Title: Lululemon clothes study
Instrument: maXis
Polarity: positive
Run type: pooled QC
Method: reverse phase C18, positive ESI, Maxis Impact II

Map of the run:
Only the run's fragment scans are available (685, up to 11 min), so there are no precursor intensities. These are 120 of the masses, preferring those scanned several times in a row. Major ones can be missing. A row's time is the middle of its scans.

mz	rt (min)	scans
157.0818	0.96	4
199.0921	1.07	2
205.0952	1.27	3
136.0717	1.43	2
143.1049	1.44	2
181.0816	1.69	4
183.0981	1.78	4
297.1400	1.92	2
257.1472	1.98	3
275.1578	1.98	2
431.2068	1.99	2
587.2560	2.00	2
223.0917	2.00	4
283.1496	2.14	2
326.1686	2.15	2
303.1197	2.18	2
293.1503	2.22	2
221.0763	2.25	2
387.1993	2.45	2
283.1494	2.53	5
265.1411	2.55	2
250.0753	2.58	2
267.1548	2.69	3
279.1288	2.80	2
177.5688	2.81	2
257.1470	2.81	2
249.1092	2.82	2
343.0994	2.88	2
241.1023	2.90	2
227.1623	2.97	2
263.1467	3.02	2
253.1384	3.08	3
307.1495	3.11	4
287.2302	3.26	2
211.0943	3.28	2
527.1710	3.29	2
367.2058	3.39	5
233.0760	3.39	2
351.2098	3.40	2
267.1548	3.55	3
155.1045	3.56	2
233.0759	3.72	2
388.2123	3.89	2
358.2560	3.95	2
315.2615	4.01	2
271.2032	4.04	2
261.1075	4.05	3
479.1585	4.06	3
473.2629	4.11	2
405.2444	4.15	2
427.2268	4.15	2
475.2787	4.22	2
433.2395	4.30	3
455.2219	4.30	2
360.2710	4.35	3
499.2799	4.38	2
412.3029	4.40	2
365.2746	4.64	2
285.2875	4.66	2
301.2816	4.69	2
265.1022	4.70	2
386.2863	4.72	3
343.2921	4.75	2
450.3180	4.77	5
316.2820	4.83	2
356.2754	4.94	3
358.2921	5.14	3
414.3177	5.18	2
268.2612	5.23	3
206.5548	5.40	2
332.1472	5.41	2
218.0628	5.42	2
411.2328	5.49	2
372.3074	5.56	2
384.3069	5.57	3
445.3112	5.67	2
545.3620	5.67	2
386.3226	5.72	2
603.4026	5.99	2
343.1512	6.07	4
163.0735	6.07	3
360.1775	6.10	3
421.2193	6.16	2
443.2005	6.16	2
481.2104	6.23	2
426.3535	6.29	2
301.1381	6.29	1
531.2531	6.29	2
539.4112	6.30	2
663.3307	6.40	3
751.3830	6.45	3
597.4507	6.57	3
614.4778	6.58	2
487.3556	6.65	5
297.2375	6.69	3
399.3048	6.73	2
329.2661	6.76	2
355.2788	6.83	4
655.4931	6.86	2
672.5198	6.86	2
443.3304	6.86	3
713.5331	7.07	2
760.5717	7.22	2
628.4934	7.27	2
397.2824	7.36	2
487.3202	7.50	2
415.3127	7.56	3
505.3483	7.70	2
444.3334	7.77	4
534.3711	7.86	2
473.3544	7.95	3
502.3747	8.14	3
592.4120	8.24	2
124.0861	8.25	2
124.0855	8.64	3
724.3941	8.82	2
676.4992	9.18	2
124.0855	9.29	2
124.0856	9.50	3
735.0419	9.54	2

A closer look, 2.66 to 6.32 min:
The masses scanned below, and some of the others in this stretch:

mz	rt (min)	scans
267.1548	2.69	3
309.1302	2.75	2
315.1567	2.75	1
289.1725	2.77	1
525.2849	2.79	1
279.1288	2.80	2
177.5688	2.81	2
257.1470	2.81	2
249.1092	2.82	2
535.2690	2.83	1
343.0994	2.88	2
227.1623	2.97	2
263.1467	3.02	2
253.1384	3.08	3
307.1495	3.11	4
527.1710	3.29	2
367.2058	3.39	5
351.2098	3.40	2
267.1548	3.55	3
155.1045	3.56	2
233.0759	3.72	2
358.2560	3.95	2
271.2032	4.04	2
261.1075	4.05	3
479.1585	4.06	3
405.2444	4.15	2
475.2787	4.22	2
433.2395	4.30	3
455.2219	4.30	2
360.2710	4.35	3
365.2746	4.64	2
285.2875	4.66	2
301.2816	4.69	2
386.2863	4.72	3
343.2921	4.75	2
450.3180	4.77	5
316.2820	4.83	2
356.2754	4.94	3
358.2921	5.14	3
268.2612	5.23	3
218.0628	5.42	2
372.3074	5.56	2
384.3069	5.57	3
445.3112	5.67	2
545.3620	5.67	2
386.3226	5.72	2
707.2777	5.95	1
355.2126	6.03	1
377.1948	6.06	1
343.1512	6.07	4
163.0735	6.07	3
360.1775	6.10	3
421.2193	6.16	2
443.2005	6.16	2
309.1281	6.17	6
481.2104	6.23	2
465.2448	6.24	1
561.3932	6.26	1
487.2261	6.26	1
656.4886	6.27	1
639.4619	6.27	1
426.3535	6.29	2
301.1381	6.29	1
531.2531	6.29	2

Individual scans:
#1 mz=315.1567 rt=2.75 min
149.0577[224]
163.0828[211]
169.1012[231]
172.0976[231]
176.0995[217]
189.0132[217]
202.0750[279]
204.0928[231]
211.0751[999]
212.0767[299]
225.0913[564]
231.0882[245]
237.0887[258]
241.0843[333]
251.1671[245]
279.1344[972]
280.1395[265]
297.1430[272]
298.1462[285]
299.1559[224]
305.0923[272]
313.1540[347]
Composition C19H23O4+; not identified further. This scan alone may not settle the call. Some main peaks are unassigned, so the spectrum may be mixed.

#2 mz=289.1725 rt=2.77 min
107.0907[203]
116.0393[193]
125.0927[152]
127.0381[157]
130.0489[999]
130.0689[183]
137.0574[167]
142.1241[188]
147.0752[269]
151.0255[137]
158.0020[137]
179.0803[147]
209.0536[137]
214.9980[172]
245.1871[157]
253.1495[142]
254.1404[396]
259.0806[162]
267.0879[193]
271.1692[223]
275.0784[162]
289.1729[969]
Composition C13H25N2O5+; not identified further. This scan alone may not settle the call.

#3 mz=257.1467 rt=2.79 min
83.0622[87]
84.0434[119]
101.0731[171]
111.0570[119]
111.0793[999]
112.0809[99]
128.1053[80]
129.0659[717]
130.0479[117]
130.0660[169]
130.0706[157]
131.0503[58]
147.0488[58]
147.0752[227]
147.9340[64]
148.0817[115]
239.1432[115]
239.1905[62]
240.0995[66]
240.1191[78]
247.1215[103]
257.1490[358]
Best ion formula, uncertain: C12H21N2O4+. Confidence 0.78.
Peaks:
- 83.0622 C4H7N2+ loss of C8H14O4
- 84.0434 C4H6NO+ loss of C8H15NO3
- 111.0570 C5H7N2O+ loss of C7H14O3
- 111.0793 C7H11O+ loss of C5H10N2O3
- 128.1053 C7H14NO+ loss of C5H7NO3
- 129.0659 C5H9N2O2+ loss of C7H12O2
- 130.0660 C9H8N+
- 147.0752 C5H11N2O3+ loss of C7H10O
- 257.1490 C12H21N2O4+ precursor

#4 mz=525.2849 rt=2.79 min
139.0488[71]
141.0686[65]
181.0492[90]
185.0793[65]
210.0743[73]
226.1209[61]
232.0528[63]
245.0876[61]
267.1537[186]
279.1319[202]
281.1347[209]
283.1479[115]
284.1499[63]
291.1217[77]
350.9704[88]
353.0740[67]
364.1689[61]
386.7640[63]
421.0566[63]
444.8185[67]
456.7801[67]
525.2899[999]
Best ion formula, uncertain: C22H46NaO12+. Another ion of the same compound would help confirm this.

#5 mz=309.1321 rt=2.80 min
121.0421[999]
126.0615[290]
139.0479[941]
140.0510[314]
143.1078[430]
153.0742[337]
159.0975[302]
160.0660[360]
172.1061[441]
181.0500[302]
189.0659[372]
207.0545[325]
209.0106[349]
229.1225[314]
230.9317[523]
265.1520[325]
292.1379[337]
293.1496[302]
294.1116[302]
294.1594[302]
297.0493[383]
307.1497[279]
No confident match or formula.

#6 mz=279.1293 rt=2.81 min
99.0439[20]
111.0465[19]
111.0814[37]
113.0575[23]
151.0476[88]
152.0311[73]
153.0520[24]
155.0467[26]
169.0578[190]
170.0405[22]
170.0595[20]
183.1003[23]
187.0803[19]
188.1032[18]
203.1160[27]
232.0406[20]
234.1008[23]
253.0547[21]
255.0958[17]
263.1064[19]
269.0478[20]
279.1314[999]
Likely formula C12H20N2O4 ([M+Na]+, ion C12H20N2NaO4+). Confidence 0.86. Class: Carboxylic acids and derivatives. Another ion of the same compound would help confirm this.
Peaks:
- 99.0439 C5H7O2+ loss of C7H13N2NaO2
- 111.0814 C7H11O+ loss of C5H9N2NaO3
- 113.0575 C4H10NaO2+ loss of C8H10N2O2
- 151.0476 C5H8N2NaO2+ loss of C7H12O2
- 152.0311 C5H7NNaO3+ loss of C7H13NO
- 169.0578 C5H10N2NaO3+ loss of C7H10O
- 170.0405 C5H9NNaO4+ loss of C7H11N
- 188.1032 C10H15NNaO+ loss of C2H5NO3
- 279.1314 C12H20N2NaO4+ precursor

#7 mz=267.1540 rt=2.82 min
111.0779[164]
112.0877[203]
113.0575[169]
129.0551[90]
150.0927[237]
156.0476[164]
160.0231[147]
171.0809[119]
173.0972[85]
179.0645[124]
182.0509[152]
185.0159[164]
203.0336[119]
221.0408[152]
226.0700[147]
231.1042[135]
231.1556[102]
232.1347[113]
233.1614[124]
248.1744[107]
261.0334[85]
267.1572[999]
Best ion formula, uncertain: C13H24NaO4+. This scan alone may not settle the call. Some main peaks are unassigned, so the spectrum may be mixed.

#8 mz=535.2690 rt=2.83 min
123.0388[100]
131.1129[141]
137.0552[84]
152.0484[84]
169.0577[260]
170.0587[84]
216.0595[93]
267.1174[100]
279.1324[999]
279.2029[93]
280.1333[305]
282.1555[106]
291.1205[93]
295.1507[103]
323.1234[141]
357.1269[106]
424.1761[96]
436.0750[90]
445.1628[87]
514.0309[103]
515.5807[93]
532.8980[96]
Appears at about the same time as scan 6, and the two masses fit one molecule, C12H20N2O4, as [M+Na]+ there and [2M+Na]+ here. The ion is then C24H40N4NaO8+.
Peaks:
- 123.0388 C2H7N2O4+
- 137.0552 C3H9N2O4+

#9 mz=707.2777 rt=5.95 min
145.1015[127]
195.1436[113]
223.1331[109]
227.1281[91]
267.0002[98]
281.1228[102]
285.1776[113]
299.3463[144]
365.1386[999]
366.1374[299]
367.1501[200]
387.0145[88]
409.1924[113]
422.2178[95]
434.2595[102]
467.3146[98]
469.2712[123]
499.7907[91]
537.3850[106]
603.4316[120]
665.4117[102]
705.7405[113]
[2M+Na]+ of C20H22O5; a weak lead is Di(propylene glycol) dibenzoate, CC(COCC(C)OC(=O)c1ccccc1)OC(=O)c1ccccc1 or something close to it. Another ion of the same compound would help confirm this. Confidence 0.52.
Peaks:
- 145.1015 C11H13+
- 281.1228 C11H21O8+

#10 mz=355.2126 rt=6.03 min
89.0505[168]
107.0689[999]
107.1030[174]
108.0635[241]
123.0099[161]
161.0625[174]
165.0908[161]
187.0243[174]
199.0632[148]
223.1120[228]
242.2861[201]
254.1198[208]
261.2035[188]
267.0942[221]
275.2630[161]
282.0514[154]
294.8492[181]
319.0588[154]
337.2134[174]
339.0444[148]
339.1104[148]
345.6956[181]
Best ion formula, uncertain: C16H35O6S+. This scan alone may not settle the call. Some main peaks are unassigned, so the spectrum may be mixed.

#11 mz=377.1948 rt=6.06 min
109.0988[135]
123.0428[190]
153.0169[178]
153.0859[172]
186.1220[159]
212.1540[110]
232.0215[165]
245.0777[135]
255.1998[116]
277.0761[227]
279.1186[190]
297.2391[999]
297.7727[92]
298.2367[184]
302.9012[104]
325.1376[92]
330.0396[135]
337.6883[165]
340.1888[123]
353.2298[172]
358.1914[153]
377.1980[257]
Composition C16H34NaO6S+; not identified further. This scan alone may not settle the call.

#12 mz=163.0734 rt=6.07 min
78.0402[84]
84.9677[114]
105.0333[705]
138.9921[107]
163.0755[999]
Likely formula C10H10O2 ([M+H]+, ion C10H11O2+). This scan alone may not settle the call. Confidence 0.79.
Structure candidates for C10H10O2 [M+H]+, most likely first:
- Allyl benzoate, C=CCOC(=O)c1ccccc1 0.28
- Benzoylacetone, CC(=O)CC(=O)c1ccccc1 0.08
- 1-(7-methoxycyclohepta-1,3,4,6-tetraen-1-yl)ethanone, COC1=CC=C=CC=C1C(C)=O 0.07
- not listed 0.57
Peaks:
- 105.0333 C7H5O+ loss of C3H6O
- 163.0755 C10H11O2+ precursor

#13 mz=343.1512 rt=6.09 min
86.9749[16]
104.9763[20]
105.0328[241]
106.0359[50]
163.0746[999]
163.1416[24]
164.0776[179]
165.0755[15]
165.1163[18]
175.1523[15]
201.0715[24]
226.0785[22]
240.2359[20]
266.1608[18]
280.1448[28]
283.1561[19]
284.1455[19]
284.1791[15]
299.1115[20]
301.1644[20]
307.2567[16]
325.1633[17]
Level 2: Di(propylene glycol) dibenzoate | C20H22O5 | [M+H]+ | C(=O)(OC(C)COCC(C)OC(=O)c1ccccc1)c1ccccc1.
Peaks:
- 105.0328 C7H5O+ benzoyl
- 163.0746 C10H11O2+ (piece *CC(C)OC(=O)c1ccccc1)

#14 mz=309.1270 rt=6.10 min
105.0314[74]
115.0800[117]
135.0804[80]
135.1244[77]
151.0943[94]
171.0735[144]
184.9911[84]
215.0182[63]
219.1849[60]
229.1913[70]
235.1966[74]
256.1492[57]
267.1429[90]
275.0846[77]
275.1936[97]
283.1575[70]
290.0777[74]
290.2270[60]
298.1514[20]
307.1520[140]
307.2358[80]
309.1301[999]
Best ion formula, uncertain: C14H22NaO6+. Another ion of the same compound would help confirm this.

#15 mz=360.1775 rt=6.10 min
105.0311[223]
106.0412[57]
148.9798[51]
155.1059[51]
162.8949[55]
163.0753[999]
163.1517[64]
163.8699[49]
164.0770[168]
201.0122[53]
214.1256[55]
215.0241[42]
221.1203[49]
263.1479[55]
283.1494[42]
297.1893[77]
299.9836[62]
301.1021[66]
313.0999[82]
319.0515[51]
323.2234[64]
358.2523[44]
Elutes with scan 13, and the two masses fit one molecule, C20H22O5, as [M+H]+ there and [M+NH4]+ here. The ion is then C20H26NO5+.
Peaks:
- 155.1059 C9H15O2+
- 163.0753 C10H11O2+ loss of C10H15NO3

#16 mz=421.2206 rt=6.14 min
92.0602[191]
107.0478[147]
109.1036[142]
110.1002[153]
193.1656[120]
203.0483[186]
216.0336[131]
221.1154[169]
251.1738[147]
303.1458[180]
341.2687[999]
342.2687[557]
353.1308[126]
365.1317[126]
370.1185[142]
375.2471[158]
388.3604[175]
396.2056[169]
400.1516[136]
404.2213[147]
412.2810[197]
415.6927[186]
Best ion formula, uncertain: C18H38NaO7S+. This scan alone may not settle the call. Some main peaks are unassigned, so the spectrum may be mixed.

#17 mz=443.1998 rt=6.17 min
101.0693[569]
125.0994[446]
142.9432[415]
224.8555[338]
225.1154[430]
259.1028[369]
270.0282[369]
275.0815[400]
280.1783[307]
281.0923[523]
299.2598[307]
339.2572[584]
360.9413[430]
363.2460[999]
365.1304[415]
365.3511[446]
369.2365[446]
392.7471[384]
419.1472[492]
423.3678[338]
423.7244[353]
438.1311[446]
Precursor loses SO3 to 363.2460. Fragments with one fitting formula: 101.0693 C4H9N2O+.

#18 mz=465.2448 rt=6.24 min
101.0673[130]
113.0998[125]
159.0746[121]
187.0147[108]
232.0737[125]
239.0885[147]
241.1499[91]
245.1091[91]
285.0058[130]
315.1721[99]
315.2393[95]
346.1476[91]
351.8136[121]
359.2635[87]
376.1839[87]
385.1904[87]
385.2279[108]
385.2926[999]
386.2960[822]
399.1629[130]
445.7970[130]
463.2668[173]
Best ion formula, uncertain: C20H42NaO8S+. Another ion of the same compound would help confirm this. Some main peaks are unassigned, so the spectrum may be mixed.

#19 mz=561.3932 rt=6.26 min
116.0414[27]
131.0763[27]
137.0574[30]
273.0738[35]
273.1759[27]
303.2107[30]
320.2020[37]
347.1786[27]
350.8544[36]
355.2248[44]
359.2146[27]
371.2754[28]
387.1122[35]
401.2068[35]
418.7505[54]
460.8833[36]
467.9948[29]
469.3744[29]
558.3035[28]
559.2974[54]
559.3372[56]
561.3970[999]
Best ion formula, uncertain: C28H58NaO9+. Another ion of the same compound would help confirm this.

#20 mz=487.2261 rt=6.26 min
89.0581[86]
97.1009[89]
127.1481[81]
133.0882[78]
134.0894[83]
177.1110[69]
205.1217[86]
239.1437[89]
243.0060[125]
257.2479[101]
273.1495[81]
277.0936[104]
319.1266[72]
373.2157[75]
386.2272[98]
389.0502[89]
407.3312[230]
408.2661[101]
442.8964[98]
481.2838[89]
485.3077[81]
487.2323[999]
Fragments with one fitting formula: 127.1481 C9H19+, 97.1009 C7H13+, 89.0581 C4H9O2+. Commonly read as 89.0581 (polyethylene glycol unit), though other structures fit.

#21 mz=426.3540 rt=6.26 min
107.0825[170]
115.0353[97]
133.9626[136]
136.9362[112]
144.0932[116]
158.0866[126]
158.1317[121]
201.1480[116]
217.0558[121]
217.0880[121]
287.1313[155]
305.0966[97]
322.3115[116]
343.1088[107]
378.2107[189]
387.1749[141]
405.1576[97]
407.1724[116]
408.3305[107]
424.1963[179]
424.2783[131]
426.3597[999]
Best ion formula, uncertain: C25H48NO4+. This scan alone may not settle the call.

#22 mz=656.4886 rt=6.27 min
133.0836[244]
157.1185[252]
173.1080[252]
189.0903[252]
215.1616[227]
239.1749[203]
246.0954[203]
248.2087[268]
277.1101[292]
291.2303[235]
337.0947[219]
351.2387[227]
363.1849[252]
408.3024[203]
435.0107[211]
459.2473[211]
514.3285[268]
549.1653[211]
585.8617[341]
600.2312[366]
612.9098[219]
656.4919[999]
Best ion formula, uncertain: C33H70NO11+. This scan alone may not settle the call. Some main peaks are unassigned, so the spectrum may be mixed.

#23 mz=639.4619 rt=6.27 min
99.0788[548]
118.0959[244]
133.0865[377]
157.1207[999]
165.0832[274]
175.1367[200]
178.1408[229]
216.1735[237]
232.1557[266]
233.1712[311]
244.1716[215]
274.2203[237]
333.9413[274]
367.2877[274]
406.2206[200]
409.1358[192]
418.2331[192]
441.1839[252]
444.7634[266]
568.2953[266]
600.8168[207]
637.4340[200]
Best ion formula, uncertain: C33H67O11+. This scan alone may not settle the call. Some main peaks are unassigned, so the spectrum may be mixed.

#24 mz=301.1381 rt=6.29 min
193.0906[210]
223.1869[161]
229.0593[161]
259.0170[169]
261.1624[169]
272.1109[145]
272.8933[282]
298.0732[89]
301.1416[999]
Best ion formula, uncertain: C16H22NaO4+. This scan alone may not settle the call. Some main peaks are unassigned, so the spectrum may be mixed.

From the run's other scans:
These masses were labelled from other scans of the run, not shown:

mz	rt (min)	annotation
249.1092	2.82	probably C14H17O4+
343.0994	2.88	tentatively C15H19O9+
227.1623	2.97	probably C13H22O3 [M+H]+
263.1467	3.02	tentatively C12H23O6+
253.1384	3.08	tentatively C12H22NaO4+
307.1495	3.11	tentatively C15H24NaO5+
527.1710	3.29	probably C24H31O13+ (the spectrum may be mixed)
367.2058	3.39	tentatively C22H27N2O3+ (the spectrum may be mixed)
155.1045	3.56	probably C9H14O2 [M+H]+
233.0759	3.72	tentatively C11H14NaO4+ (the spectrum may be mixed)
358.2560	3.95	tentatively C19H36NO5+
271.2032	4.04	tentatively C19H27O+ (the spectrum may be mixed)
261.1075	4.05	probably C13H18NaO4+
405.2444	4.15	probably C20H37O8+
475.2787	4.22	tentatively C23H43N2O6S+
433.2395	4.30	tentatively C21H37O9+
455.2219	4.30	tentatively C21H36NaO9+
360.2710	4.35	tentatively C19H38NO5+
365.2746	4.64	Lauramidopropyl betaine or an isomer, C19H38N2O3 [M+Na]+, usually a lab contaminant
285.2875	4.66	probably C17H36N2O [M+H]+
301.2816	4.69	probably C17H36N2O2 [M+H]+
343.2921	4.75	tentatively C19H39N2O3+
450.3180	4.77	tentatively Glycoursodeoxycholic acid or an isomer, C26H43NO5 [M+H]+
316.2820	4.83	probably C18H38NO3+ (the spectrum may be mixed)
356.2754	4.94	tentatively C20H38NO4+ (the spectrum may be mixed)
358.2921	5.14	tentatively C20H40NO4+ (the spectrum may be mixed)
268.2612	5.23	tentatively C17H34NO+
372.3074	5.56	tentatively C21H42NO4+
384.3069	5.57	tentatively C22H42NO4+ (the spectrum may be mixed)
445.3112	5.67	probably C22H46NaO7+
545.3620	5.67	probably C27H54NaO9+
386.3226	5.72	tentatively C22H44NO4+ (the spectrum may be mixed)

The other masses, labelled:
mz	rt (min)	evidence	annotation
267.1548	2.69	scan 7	tentatively C13H24NaO4+ (the spectrum may be mixed)
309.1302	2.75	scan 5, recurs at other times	not assigned (perhaps background, or a peak's tail)
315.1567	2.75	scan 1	probably C19H23O4+ (the spectrum may be mixed)
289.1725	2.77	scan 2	probably C13H25N2O5+
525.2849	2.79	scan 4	tentatively C22H46NaO12+
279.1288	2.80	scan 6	probably C12H20N2O4 [M+Na]+
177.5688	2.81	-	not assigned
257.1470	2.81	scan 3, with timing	probably [M+H]+ of the molecule that gives 279.1288 (C12H20N2O4)
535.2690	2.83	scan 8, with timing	probably [2M+Na]+ of the molecule that gives 279.1288 (C12H20N2O4)
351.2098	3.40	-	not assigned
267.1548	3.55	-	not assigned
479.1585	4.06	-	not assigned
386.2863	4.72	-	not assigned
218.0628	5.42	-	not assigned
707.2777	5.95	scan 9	tentatively Di(propylene glycol) dibenzoate or an isomer, C20H22O5 [2M+Na]+, usually a lab contaminant
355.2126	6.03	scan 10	tentatively C16H35O6S+ (the spectrum may be mixed)
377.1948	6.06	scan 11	probably C16H34NaO6S+
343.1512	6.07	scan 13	putatively Di(propylene glycol) dibenzoate, C20H22O5 [M+H]+, usually a lab contaminant
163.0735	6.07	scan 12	probably C10H10O2 [M+H]+
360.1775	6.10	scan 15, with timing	probably [M+NH4]+ of the molecule that gives 343.1512 (putatively Di(propylene glycol) dibenzoate), usually a lab contaminant
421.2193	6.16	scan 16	tentatively C18H38NaO7S+ (the spectrum may be mixed)
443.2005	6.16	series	probably a PEG-type polymer or detergent, in a series with steps of C2H4O
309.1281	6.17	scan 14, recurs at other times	tentatively C14H22NaO6+ (perhaps background, or a peak's tail)
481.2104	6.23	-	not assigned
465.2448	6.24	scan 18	tentatively C20H42NaO8S+ (the spectrum may be mixed)
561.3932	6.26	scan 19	tentatively C28H58NaO9+
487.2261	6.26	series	probably a PEG-type polymer or detergent, in a series with steps of C2H4O
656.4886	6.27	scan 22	tentatively C33H70NO11+ (the spectrum may be mixed)
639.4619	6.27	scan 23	tentatively C33H67O11+ (the spectrum may be mixed)
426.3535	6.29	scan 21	tentatively C25H48NO4+
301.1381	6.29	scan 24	tentatively C16H22NaO4+ (the spectrum may be mixed)
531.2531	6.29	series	probably a PEG-type polymer or detergent, in a series with steps of C2H4O

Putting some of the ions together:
- At 2.80 min, 3 masses probably come from one molecule, C12H20N2O4: 279.1288 [M+Na]+, 257.1470 [M+H]+ and 535.2690 [2M+Na]+.
- At 6.07 min, 2 masses probably come from one molecule, putatively Di(propylene glycol) dibenzoate (C20H22O5), usually a lab contaminant: 343.1512 [M+H]+ and 360.1775 [M+NH4]+.